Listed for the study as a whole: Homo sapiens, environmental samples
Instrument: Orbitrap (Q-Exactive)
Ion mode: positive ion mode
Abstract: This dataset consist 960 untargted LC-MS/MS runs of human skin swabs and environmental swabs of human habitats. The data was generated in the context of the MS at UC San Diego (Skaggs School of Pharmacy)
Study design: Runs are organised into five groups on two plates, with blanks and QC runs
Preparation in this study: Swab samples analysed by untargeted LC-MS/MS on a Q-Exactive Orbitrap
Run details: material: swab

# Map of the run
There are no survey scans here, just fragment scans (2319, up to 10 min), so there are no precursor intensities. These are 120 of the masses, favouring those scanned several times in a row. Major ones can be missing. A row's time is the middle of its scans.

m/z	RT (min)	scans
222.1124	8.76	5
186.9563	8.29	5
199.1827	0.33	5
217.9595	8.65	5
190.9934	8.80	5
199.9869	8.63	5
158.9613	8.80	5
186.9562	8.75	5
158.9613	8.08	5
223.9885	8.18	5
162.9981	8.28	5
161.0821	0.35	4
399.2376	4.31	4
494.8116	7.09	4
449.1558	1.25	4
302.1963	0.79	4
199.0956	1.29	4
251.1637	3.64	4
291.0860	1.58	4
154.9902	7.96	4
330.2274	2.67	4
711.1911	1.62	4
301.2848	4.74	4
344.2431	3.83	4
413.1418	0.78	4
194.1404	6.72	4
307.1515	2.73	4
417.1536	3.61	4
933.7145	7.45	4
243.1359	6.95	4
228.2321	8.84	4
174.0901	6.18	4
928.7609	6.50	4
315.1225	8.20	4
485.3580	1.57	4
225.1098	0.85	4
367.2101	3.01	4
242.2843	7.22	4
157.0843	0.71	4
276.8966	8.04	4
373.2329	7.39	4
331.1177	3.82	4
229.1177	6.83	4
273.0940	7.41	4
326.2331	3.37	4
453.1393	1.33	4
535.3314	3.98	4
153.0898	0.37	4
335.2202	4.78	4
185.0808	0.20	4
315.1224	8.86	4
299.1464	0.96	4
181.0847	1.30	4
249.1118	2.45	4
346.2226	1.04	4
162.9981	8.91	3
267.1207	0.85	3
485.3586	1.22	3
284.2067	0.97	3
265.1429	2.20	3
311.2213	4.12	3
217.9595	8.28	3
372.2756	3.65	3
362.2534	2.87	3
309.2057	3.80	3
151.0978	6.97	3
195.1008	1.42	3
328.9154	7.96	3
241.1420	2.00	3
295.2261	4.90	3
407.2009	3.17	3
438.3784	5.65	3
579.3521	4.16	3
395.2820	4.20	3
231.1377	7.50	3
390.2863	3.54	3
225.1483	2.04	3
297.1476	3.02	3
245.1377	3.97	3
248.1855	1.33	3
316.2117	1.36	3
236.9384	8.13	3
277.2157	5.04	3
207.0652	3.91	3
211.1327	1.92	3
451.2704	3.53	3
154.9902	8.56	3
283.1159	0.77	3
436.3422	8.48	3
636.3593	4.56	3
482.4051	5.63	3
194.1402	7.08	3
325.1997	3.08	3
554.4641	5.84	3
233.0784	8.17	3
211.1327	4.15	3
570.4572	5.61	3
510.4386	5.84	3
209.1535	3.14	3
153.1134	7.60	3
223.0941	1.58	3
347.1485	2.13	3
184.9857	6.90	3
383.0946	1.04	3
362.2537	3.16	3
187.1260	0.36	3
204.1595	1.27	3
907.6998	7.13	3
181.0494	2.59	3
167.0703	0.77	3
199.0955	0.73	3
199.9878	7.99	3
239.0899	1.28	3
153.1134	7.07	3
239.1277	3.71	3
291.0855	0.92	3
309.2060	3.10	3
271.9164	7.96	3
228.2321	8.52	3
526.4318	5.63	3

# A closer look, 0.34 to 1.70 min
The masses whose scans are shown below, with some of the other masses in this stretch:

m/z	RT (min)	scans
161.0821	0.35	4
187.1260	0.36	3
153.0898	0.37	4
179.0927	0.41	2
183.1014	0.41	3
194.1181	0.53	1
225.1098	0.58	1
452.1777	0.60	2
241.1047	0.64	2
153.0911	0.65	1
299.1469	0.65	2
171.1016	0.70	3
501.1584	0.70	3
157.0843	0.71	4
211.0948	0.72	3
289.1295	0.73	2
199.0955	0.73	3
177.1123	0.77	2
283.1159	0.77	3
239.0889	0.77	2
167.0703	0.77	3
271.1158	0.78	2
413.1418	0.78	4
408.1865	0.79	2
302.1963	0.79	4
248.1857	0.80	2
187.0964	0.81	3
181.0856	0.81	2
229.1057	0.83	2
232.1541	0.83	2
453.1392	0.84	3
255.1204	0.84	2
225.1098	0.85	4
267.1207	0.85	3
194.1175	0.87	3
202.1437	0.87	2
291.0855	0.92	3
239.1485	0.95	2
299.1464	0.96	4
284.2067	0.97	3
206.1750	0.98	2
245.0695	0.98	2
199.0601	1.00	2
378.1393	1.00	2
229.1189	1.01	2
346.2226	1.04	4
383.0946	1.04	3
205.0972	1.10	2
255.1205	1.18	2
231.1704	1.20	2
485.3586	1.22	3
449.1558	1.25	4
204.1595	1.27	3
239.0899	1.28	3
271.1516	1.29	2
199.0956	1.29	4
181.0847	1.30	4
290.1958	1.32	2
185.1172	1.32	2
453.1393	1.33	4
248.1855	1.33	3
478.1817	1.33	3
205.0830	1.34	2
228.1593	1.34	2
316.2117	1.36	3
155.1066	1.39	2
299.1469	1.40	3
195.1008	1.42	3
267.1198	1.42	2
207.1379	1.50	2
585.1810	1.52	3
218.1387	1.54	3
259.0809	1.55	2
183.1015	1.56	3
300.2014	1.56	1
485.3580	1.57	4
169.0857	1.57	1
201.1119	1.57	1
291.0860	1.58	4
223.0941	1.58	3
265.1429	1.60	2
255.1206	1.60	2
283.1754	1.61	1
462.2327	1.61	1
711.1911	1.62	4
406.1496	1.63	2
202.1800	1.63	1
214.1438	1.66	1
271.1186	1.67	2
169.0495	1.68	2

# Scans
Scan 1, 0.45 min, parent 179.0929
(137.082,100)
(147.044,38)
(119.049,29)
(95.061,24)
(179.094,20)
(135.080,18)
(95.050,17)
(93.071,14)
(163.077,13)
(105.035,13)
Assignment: Tentative composition C8H11N4O+. A better scan would help confirm this.

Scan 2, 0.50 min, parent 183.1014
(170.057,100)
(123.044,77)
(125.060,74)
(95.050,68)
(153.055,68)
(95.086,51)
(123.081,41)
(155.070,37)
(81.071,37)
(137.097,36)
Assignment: Ion C10H15O3+, likely [M+H]+ of C10H14O3; structure open. Estimated probability 0.85.
Assigned peaks:
  81.071 = C6H9+
  95.050 = C6H7O+
  95.086 = C7H11+
  123.044 = C7H7O2+
  125.060 = C7H9O2+
  137.097 = C9H13O+
  153.055 = C8H9O3+
  155.070 = C8H11O3+

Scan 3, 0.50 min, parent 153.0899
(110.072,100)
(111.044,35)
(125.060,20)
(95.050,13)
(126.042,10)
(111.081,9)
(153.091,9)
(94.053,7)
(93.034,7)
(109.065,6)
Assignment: Ion C9H13O2+, likely [M+H]+ of C9H12O2; structure open.

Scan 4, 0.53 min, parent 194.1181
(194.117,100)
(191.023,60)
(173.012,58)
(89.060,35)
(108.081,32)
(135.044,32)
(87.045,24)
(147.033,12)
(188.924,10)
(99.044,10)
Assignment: Composition C11H16NO2+; not identified further. A better scan would help confirm this.

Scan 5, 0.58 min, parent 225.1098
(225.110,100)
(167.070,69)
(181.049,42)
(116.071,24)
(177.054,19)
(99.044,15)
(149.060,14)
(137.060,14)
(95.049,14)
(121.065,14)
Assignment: Fragments with one fitting formula: 116.071 C5H10NO2+, 99.044 C5H7O2+.

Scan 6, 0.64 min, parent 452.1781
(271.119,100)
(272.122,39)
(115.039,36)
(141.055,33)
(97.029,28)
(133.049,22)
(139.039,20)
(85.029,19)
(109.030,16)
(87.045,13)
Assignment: Tentatively COc1cc(OC2OC(COC3OCC(O)(CO)C3O)C(O)C(O)C2O)ccc1O or a related isomer (C18H26O12, [M+NH4]+). Estimated probability 0.51.
Assigned peaks:
  85.029 = C4H5O2+
  97.029 = C5H5O2+
  115.039 = C5H7O3+
  133.049 = C5H9O4+
  139.039 = C7H7O3+
  141.055 = C7H9O3+
  271.119 = C13H19O6+

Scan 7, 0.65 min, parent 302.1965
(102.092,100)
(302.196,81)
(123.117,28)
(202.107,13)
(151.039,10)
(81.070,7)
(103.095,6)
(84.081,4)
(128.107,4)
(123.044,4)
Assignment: Tentative composition C15H28NO5+. Estimated probability 0.66.
Assigned peaks:
  81.070 = C6H9+
  84.081 = C5H10N+
  102.092 = C5H12NO+
  123.117 = C9H15+
  151.039 = C8H7O3+
  202.107 = C9H16NO4+
  302.196 = C15H28NO5+ precursor
Chance of each structure for C15H27NO5 [M+H]+:
  CC1(C)CC(O)CC(C)(C)N1CCOC(=O)CCC(=O)O (0.41)
  CC1(C)CC(OC(=O)CCC(=O)O)CC(C)(C)N1CCO (0.08)
  not listed (0.51)

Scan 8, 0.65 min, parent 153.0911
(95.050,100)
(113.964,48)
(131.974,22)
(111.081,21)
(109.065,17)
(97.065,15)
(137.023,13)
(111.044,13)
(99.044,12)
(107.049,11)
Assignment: Ion C9H13O2+, likely [M+H]+ of C9H12O2; structure open. Estimated probability 0.70.
Assigned peaks:
  95.050 = C6H7O+
  97.065 = C6H9O+
  99.044 = C5H7O2+
  107.049 = C7H7O+
  109.065 = C7H9O+
  111.044 = C6H7O2+
  111.081 = C7H11O+

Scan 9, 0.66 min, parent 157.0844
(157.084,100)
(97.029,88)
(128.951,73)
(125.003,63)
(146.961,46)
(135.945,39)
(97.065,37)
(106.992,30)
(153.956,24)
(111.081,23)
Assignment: Fragments with one fitting formula: 111.081 C7H11O+, 97.065 C6H9O+, 97.029 C5H5O2+.

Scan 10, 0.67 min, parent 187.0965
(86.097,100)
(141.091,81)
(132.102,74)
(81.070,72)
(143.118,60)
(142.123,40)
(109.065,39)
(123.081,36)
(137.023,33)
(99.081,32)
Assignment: Losses from the precursor: CH2O2 to 141.091. Fragments with one fitting formula: 141.091 C8H13O2+, 109.065 C7H9O+, 99.081 C6H11O+, 81.070 C6H9+.

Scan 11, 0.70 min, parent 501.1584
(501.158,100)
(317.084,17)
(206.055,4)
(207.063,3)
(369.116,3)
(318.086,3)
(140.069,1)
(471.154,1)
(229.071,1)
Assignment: Tentatively COc1cc(OC)c(OC2OC(COC3OCC(O)(CO)C3O)C(O)C(O)C2O)c(OC)c1 or a related isomer (C20H30O13, [M+Na]+). Estimated probability 0.51. Class: Organooxygen compounds.
Assigned peaks:
  206.055 = C9H11NaO4+•
  207.063 = C9H12NaO4+
  317.084 = C11H18NaO9+
  369.116 = C15H22NaO9+
  501.158 = C20H30NaO13+ precursor

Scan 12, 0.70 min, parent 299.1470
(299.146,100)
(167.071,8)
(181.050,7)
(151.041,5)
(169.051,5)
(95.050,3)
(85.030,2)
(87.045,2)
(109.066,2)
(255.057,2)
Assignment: Tentative composition C13H24NaO6+. A better scan would help confirm this.

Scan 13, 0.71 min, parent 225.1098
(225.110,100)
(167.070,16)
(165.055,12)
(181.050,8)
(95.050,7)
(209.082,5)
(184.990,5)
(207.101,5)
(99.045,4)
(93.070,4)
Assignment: Tentative composition C10H18NaO4+. A better scan would help confirm this.

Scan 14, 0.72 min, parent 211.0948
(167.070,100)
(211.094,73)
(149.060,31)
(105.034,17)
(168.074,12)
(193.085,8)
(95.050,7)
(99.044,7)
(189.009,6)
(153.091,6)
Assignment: Tentative composition C9H16NaO4+. A better scan would help confirm this.

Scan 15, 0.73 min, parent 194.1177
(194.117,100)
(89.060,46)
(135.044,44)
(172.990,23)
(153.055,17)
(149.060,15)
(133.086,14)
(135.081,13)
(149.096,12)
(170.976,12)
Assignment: Composition C11H16NO2+; not identified further.

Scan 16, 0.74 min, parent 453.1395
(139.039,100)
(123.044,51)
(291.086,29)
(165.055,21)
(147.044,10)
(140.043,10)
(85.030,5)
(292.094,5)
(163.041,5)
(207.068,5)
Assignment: Tentatively Catechin 7-O-glucopyranoside, OCC1OC(Oc2cc(O)c3c(c2)OC(c2ccc(O)c(O)c2)C(O)C3)C(O)C(O)C1O or a related isomer (C21H24O11, [M+H]+). Estimated probability 0.50. Class: Flavonoids.
Assigned peaks:
  123.044 = C7H7O2+
  139.039 = C7H7O3+
  147.044 = C9H7O2+
  165.055 = C9H9O3+
  291.086 = C15H15O6+

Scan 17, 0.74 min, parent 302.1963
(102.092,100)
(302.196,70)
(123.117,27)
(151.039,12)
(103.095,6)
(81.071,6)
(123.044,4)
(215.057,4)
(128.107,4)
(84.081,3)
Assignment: [M+H]+ of C15H27NO5, probably CC1(C)CC(OC(=O)CCC(=O)O)CC(C)(C)N1CCO. Estimated probability 0.71.
Assigned peaks:
  81.071 = C6H9+
  102.092 = C5H12NO+
  123.044 = C7H7O2+
  123.117 = C9H15+
  151.039 = C8H7O3+
  302.196 = C15H28NO5+ precursor
Chance of each structure for C15H27NO5 [M+H]+:
  CC1(C)CC(OC(=O)CCC(=O)O)CC(C)(C)N1CCO (0.71)
  not listed (0.29)

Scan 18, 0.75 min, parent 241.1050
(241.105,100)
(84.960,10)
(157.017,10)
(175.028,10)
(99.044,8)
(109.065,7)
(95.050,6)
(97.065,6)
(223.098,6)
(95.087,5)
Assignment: Fragments with one fitting formula: 99.044 C5H7O2+, 97.065 C6H9O+.

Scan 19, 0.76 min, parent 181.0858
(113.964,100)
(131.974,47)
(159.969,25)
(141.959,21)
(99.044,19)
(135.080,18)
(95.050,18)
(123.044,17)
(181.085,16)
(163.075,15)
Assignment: Tentative composition C10H13O3+. Much of the strong signal is not assigned to this ion.

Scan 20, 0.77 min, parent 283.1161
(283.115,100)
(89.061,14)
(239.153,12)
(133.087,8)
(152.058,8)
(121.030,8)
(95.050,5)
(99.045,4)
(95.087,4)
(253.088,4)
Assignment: Tentative composition C13H16N4NaO2+.

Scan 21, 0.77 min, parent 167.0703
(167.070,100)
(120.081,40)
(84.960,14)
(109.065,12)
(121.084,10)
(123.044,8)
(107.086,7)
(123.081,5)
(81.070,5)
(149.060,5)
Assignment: Losses from the precursor: H2O to 149.060, C3H2O3 to 81.070. Fragments with one fitting formula: 123.044 C7H7O2+, 109.065 C7H9O+, 107.086 C8H11+, 81.070 C6H9+.

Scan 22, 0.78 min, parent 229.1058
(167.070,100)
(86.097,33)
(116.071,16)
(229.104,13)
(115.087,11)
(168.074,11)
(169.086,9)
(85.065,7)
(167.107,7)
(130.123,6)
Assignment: Fragments with one fitting formula: 86.097 C5H12N+, 85.065 C5H9O+.

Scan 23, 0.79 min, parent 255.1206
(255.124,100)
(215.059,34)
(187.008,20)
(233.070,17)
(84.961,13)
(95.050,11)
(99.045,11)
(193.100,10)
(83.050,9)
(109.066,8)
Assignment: No annotation.

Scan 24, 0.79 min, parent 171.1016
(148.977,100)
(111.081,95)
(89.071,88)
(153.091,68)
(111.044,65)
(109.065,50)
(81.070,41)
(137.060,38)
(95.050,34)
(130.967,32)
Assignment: Ion C9H15O3+, likely [M+H]+ of C9H14O3; structure open. Estimated probability 0.93.
Assigned peaks:
  81.070 = C6H9+
  95.050 = C6H7O+
  109.065 = C7H9O+
  111.044 = C6H7O2+
  111.081 = C7H11O+
  137.060 = C8H9O2+
  153.091 = C9H13O2+

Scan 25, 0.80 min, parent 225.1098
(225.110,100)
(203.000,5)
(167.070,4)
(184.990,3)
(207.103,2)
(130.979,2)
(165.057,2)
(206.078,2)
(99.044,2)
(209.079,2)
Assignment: Tentative composition C10H18NaO4+. A better scan would help confirm this.

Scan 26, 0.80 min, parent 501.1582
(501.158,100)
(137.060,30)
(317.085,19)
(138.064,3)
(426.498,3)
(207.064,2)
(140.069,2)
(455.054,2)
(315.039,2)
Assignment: Tentatively Kelampayoside A, COc1cc(OC2OC(COC3OCC(O)(CO)C3O)C(O)C(O)C2O)cc(OC)c1OC or a related isomer (C20H30O13, [M+Na]+). Estimated probability 0.59.
Assigned peaks:
  137.060 = C8H9O2+
  317.085 = C11H18NaO9+
  501.158 = C20H30NaO13+ precursor
Chance of each structure for C20H30O13 [M+Na]+:
  Kelampayoside A, COc1cc(OC2OC(COC3OCC(O)(CO)C3O)C(O)C(O)C2O)cc(OC)c1OC (0.10)
  COc1cc(OC2OC(COC3OCC(O)C(O)C3O)C(O)C(O)C2O)cc(OC)c1OC (0.05)
  not listed (0.85)

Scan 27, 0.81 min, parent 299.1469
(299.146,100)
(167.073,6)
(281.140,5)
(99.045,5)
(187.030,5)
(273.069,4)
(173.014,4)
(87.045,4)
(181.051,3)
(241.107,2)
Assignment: Tentative composition C13H24NaO6+. A better scan would help confirm this.

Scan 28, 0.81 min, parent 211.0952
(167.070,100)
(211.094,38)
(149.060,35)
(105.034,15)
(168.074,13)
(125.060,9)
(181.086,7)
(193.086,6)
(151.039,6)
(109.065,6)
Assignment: Tentative composition C11H15O4+. A better scan would help confirm this. Estimated probability 0.77.
Assigned peaks:
  105.034 = C7H5O+
  109.065 = C7H9O+
  125.060 = C7H9O2+
  149.060 = C9H9O2+
  151.039 = C8H7O3+
  167.070 = C9H11O3+
  181.086 = C10H13O3+
  193.086 = C11H13O3+
  211.094 = C11H15O4+ precursor

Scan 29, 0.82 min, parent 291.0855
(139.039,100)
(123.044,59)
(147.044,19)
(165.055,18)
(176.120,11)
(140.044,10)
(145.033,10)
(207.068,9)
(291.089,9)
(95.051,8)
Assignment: [M+H]+ of C15H14O6; best candidate, uncertain: epicatechin, Oc1cc(O)c2c(c1)OC(c1ccc(O)c(O)c1)C(O)C2. Estimated probability 0.50. Class: Flavonoids.
Assigned peaks:
  123.044 = C7H7O2+
  139.039 = C7H7O3+
  147.044 = C9H7O2+
  165.055 = C9H9O3+
  291.089 = C15H15O6+ precursor
Chance of each structure for C15H14O6 [M+H]+:
  epicatechin, Oc1cc(O)c2c(c1)OC(c1ccc(O)c(O)c1)C(O)C2 (0.50)
  Oc1cc(O)c(CC2OC2c2ccc(O)c(O)c2)c(O)c1 (0.03)
  not listed (0.47)

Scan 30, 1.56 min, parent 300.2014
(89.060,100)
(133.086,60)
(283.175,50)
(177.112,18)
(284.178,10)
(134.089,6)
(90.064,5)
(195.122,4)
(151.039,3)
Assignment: [M+NH4]+ of C12H26O7: Hexaethylene glycol, OCCOCCOCCOCCOCCOCCO. Estimated probability 0.93. Class: Organooxygen compounds.
Assigned peaks:
  89.060 = C4H9O2+ (piece *CCOCCO)
  133.086 = C6H13O3+ (piece *CCOCCOCCO)
  283.175 = C12H27O7+
Chance of each structure for C12H26O7 [M+NH4]+:
  Hexaethylene glycol, OCCOCCOCCOCCOCCOCCO (0.93)
  not listed (0.07)

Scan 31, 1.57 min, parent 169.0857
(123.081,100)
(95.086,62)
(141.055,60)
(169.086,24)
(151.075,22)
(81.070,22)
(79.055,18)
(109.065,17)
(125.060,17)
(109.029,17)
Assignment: Composition C9H13O3+; not identified further. Estimated probability 1.00.
Assigned peaks:
  79.055 = C6H7+
  81.070 = C6H9+
  95.086 = C7H11+
  109.029 = C6H5O2+
  109.065 = C7H9O+
  125.060 = C7H9O2+
  141.055 = C7H9O3+
  151.075 = C9H11O2+
  169.086 = C9H13O3+ precursor

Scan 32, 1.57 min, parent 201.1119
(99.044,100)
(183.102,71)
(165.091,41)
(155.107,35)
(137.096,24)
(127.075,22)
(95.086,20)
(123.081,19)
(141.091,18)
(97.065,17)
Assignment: Composition C10H17O4+; not identified further. Estimated probability 1.00.
Assigned peaks:
  95.086 = C7H11+
  97.065 = C6H9O+
  99.044 = C5H7O2+
  127.075 = C7H11O2+
  137.096 = C9H13O+
  141.091 = C8H13O2+
  155.107 = C9H15O2+
  165.091 = C10H13O2+
  183.102 = C10H15O3+

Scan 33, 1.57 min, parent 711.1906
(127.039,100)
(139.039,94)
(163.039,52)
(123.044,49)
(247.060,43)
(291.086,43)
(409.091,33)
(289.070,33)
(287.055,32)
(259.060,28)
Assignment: Ion C35H35O16+, likely [M+H]+ of C35H34O16; structure open. Estimated probability 0.98. Class: Flavonoids.
Assigned peaks:
  123.044 = C7H7O2+
  127.039 = C6H7O3+
  139.039 = C7H7O3+
  163.039 = C9H7O3+
  247.060 = C13H11O5+
  259.060 = C14H11O5+
  287.055 = C15H11O6+
  289.070 = C15H13O6+
  291.086 = C15H15O6+
  409.091 = C22H17O8+
Chance of each structure for C35H34O16 [M+H]+:
  Oc1cc(O)c2c(c1)OC(c1ccc(O)c(O)c1)C(OC1OCC(O)C(O)C1O)C2c1c(O)cc(O)c2c1OC(c1ccc(O)c(O)c1)C(O)C2 (in silico) (0.16)
  Oc1cc(O)c2c(c1)OC(c1ccc(O)c(O)c1)C(O)C2c1c(OC2OCC(O)C(O)C2O)cc(O)c2c1OC(c1ccc(O)c(O)c1)C(O)C2 (0.06)
  not listed (0.78)

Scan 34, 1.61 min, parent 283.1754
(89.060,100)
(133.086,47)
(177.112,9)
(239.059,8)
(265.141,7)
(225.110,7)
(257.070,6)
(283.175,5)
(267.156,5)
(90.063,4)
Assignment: Elutes with scan 30, and together they fit one molecule, C12H26O7, as [M+NH4]+ there and [M+H]+ here. [M+H]+ of C12H26O7. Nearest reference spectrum Hexaethylene glycol, OCCOCCOCCOCCOCCOCCO; the fit is partial, so an isomer is as likely. Compound class: Organooxygen compounds.
Assigned peaks:
  89.060 = C4H9O2+
  133.086 = C6H13O3+
  177.112 = C8H17O4+
  283.175 = C12H27O7+ precursor

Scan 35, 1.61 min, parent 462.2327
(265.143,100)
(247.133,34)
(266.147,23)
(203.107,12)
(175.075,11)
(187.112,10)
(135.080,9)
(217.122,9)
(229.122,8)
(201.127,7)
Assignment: Ion C21H36NO10+, likely [M+NH4]+ of C21H32O10; structure open. Estimated probability 0.99. Class: Prenol lipids.
Assigned peaks:
  175.075 = C11H11O2+
  187.112 = C13H15O+
  201.127 = C14H17O+
  203.107 = C13H15O2+
  217.122 = C14H17O2+
  229.122 = C15H17O2+
  247.133 = C15H19O3+
  265.143 = C15H21O4+
Chance of each structure for C21H32O10 [M+NH4]+:
  dihydrophaseic acid 4-O-glucoside, CC(C=CC1(O)C2(C)COC1(C)CC(OC1OC(CO)C(O)C(O)C1O)C2)=CC(=O)O (0.28)
  CC1C2(OC3OC(CO)C(O)C(O)C3O)CC34CC(=O)OC3(CC(O)C4C)C1(C)CO2 (0.05)
  not listed (0.67)

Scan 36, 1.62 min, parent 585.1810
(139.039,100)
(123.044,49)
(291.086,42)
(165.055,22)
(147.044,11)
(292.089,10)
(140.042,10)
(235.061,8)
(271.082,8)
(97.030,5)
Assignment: Ion C26H33O15+, likely [M+H]+ of C26H32O15; structure open. Estimated probability 0.98. Class: Flavonoids.
Assigned peaks:
  123.044 = C7H7O2+
  139.039 = C7H7O3+
  147.044 = C9H7O2+
  165.055 = C9H9O3+
  235.061 = C12H11O5+
  271.082 = C12H15O7+
  291.086 = C15H15O6+

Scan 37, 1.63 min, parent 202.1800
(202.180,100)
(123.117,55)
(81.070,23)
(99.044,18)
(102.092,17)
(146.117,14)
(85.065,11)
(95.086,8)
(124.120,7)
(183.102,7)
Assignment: Composition C11H24NO2+; not identified further. Estimated probability 1.00.
Assigned peaks:
  81.070 = C6H9+
  85.065 = C5H9O+
  95.086 = C7H11+
  99.044 = C5H7O2+
  123.117 = C9H15+
  202.180 = C11H24NO2+ precursor

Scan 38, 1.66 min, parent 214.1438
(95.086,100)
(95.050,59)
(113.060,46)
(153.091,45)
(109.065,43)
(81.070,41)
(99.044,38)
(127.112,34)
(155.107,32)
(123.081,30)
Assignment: Composition C11H20NO3+; not identified further. Estimated probability 1.00.
Assigned peaks:
  81.070 = C6H9+
  95.050 = C6H7O+
  95.086 = C7H11+
  99.044 = C5H7O2+
  109.065 = C7H9O+
  113.060 = C6H9O2+
  127.112 = C8H15O+
  153.091 = C9H13O2+
  155.107 = C9H15O2+

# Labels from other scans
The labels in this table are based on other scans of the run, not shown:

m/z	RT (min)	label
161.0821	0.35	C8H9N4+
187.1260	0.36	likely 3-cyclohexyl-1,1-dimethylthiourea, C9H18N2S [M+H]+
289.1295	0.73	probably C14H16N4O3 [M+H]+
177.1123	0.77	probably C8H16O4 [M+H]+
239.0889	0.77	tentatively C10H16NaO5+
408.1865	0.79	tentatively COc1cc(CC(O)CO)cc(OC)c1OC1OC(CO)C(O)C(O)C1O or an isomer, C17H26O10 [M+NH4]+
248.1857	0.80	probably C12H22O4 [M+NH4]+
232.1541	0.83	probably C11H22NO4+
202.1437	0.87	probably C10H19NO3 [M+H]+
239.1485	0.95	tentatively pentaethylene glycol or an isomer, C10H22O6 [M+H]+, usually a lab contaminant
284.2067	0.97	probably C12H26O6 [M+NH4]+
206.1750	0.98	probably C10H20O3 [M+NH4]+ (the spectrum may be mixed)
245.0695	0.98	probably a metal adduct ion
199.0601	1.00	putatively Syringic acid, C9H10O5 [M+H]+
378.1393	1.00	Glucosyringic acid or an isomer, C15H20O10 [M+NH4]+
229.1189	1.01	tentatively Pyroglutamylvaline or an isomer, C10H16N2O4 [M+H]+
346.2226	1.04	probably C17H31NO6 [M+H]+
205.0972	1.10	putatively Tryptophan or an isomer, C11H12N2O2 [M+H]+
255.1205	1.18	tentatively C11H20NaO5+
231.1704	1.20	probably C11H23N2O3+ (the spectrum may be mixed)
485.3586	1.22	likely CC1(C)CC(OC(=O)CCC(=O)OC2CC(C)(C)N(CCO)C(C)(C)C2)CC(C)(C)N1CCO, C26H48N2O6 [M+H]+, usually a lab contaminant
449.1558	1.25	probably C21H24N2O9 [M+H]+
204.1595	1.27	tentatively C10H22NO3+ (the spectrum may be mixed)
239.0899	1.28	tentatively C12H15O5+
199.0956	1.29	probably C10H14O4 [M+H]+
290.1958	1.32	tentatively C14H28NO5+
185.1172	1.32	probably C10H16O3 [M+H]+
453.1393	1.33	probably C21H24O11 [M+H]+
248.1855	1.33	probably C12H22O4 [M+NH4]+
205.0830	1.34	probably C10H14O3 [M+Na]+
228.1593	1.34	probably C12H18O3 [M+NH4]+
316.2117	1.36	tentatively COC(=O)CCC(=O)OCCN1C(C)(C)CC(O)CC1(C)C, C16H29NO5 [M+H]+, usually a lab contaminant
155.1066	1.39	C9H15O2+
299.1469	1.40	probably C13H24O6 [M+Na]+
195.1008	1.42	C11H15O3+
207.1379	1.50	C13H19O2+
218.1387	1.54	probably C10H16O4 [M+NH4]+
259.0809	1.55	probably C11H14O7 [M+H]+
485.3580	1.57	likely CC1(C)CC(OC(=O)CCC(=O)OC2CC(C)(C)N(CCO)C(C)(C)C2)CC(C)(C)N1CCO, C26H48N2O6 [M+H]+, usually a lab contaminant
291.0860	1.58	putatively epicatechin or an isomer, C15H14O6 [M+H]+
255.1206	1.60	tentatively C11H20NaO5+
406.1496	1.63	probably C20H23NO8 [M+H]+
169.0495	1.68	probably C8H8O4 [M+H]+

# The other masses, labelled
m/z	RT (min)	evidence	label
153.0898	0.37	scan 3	probably C9H12O2 [M+H]+
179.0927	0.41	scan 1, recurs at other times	tentatively C8H11N4O+ (perhaps background, or a peak's tail)
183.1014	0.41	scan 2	probably C10H14O3 [M+H]+
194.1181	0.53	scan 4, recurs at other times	probably C11H16NO2+ (perhaps background, or a peak's tail)
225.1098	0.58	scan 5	unassigned
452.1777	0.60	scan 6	tentatively COc1cc(OC2OC(COC3OCC(O)(CO)C3O)C(O)C(O)C2O)ccc1O or an isomer, C18H26O12 [M+NH4]+
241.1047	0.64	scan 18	unassigned
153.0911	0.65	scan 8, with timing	probably [M+H-H2O]+ of the molecule that gives 171.1016 (C9H14O3)
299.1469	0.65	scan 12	tentatively C13H24NaO6+
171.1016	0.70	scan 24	probably C9H14O3 [M+H]+
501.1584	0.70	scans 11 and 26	tentatively COc1cc(OC)c(OC2OC(COC3OCC(O)(CO)C3O)C(O)C(O)C2O)c(OC)c1 or an isomer, C20H30O13 [M+Na]+
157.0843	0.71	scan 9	unassigned
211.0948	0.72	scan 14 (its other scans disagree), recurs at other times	tentatively C9H16NaO4+ (perhaps background, or a peak's tail)
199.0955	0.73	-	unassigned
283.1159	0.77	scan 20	tentatively C13H16N4NaO2+
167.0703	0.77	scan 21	unassigned
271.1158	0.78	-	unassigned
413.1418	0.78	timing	probably [M+Na]+ of the molecule that gives 408.1865 (tentatively COc1cc(CC(O)CO)cc(OC)c1OC1OC(CO)C(O)C(O)C1O or an isomer)
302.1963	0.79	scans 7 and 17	likely CC1(C)CC(OC(=O)CCC(=O)O)CC(C)(C)N1CCO, C15H27NO5 [M+H]+, usually a lab contaminant
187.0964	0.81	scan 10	unassigned
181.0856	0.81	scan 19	tentatively C10H13O3+ (the spectrum may be mixed)
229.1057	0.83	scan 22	unassigned
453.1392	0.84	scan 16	tentatively Catechin 7-O-glucopyranoside or an isomer, C21H24O11 [M+H]+
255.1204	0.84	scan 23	unassigned
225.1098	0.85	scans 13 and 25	tentatively C10H18NaO4+
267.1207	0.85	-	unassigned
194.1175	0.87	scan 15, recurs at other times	probably C11H16NO2+ (perhaps background, or a peak's tail)
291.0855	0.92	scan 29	tentatively epicatechin, C15H14O6 [M+H]+
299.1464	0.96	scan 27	tentatively C13H24NaO6+
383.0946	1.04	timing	probably [M+Na]+ of the molecule that gives 378.1393 (Glucosyringic acid or an isomer)
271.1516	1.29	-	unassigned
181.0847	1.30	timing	probably [M+H-H2O]+ of the molecule that gives 199.0956 (C10H14O4)
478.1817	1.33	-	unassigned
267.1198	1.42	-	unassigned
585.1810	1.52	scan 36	probably C26H32O15 [M+H]+
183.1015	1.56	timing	probably [M+H-H2O]+ of the molecule that gives 218.1387 (C10H16O4)
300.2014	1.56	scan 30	Hexaethylene glycol, C12H26O7 [M+NH4]+, usually a lab contaminant
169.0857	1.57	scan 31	C9H13O3+
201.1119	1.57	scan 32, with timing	probably [M+H]+ of the molecule that gives 218.1387 (C10H16O4)
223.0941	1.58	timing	probably [M+Na]+ of the molecule that gives 218.1387 (C10H16O4)
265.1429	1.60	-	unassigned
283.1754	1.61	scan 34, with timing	probably [M+H]+ of the molecule that gives 300.2014 (Hexaethylene glycol), usually a lab contaminant
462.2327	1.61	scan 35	probably C21H32O10 [M+NH4]+
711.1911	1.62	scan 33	probably C35H34O16 [M+H]+
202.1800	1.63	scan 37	C11H24NO2+
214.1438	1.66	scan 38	C11H20NO3+
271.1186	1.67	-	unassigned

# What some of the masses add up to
- At 0.70 min, 2 masses probably come from one molecule, C9H14O3: 171.1016 [M+H]+ and 153.0911 [M+H-H2O]+.
- At 0.79 min, 2 masses probably come from one molecule, tentatively COc1cc(CC(O)CO)cc(OC)c1OC1OC(CO)C(O)C(O)C1O or an isomer (C17H26O10): 408.1865 [M+NH4]+ and 413.1418 [M+Na]+.
- At 1.00 min, 2 masses probably come from one molecule, Glucosyringic acid or an isomer (C15H20O10): 378.1393 [M+NH4]+ and 383.0946 [M+Na]+.
- At 1.29 min, 2 masses probably come from one molecule, C10H14O4: 199.0956 [M+H]+ and 181.0847 [M+H-H2O]+.
- At 1.54 min, 4 masses probably come from one molecule, C10H16O4: 218.1387 [M+NH4]+, 201.1119 [M+H]+, 223.0941 [M+Na]+ and 183.1015 [M+H-H2O]+.
- At 1.56 min, 2 masses probably come from one molecule, Hexaethylene glycol (C12H26O7), usually a lab contaminant: 300.2014 [M+NH4]+ and 283.1754 [M+H]+.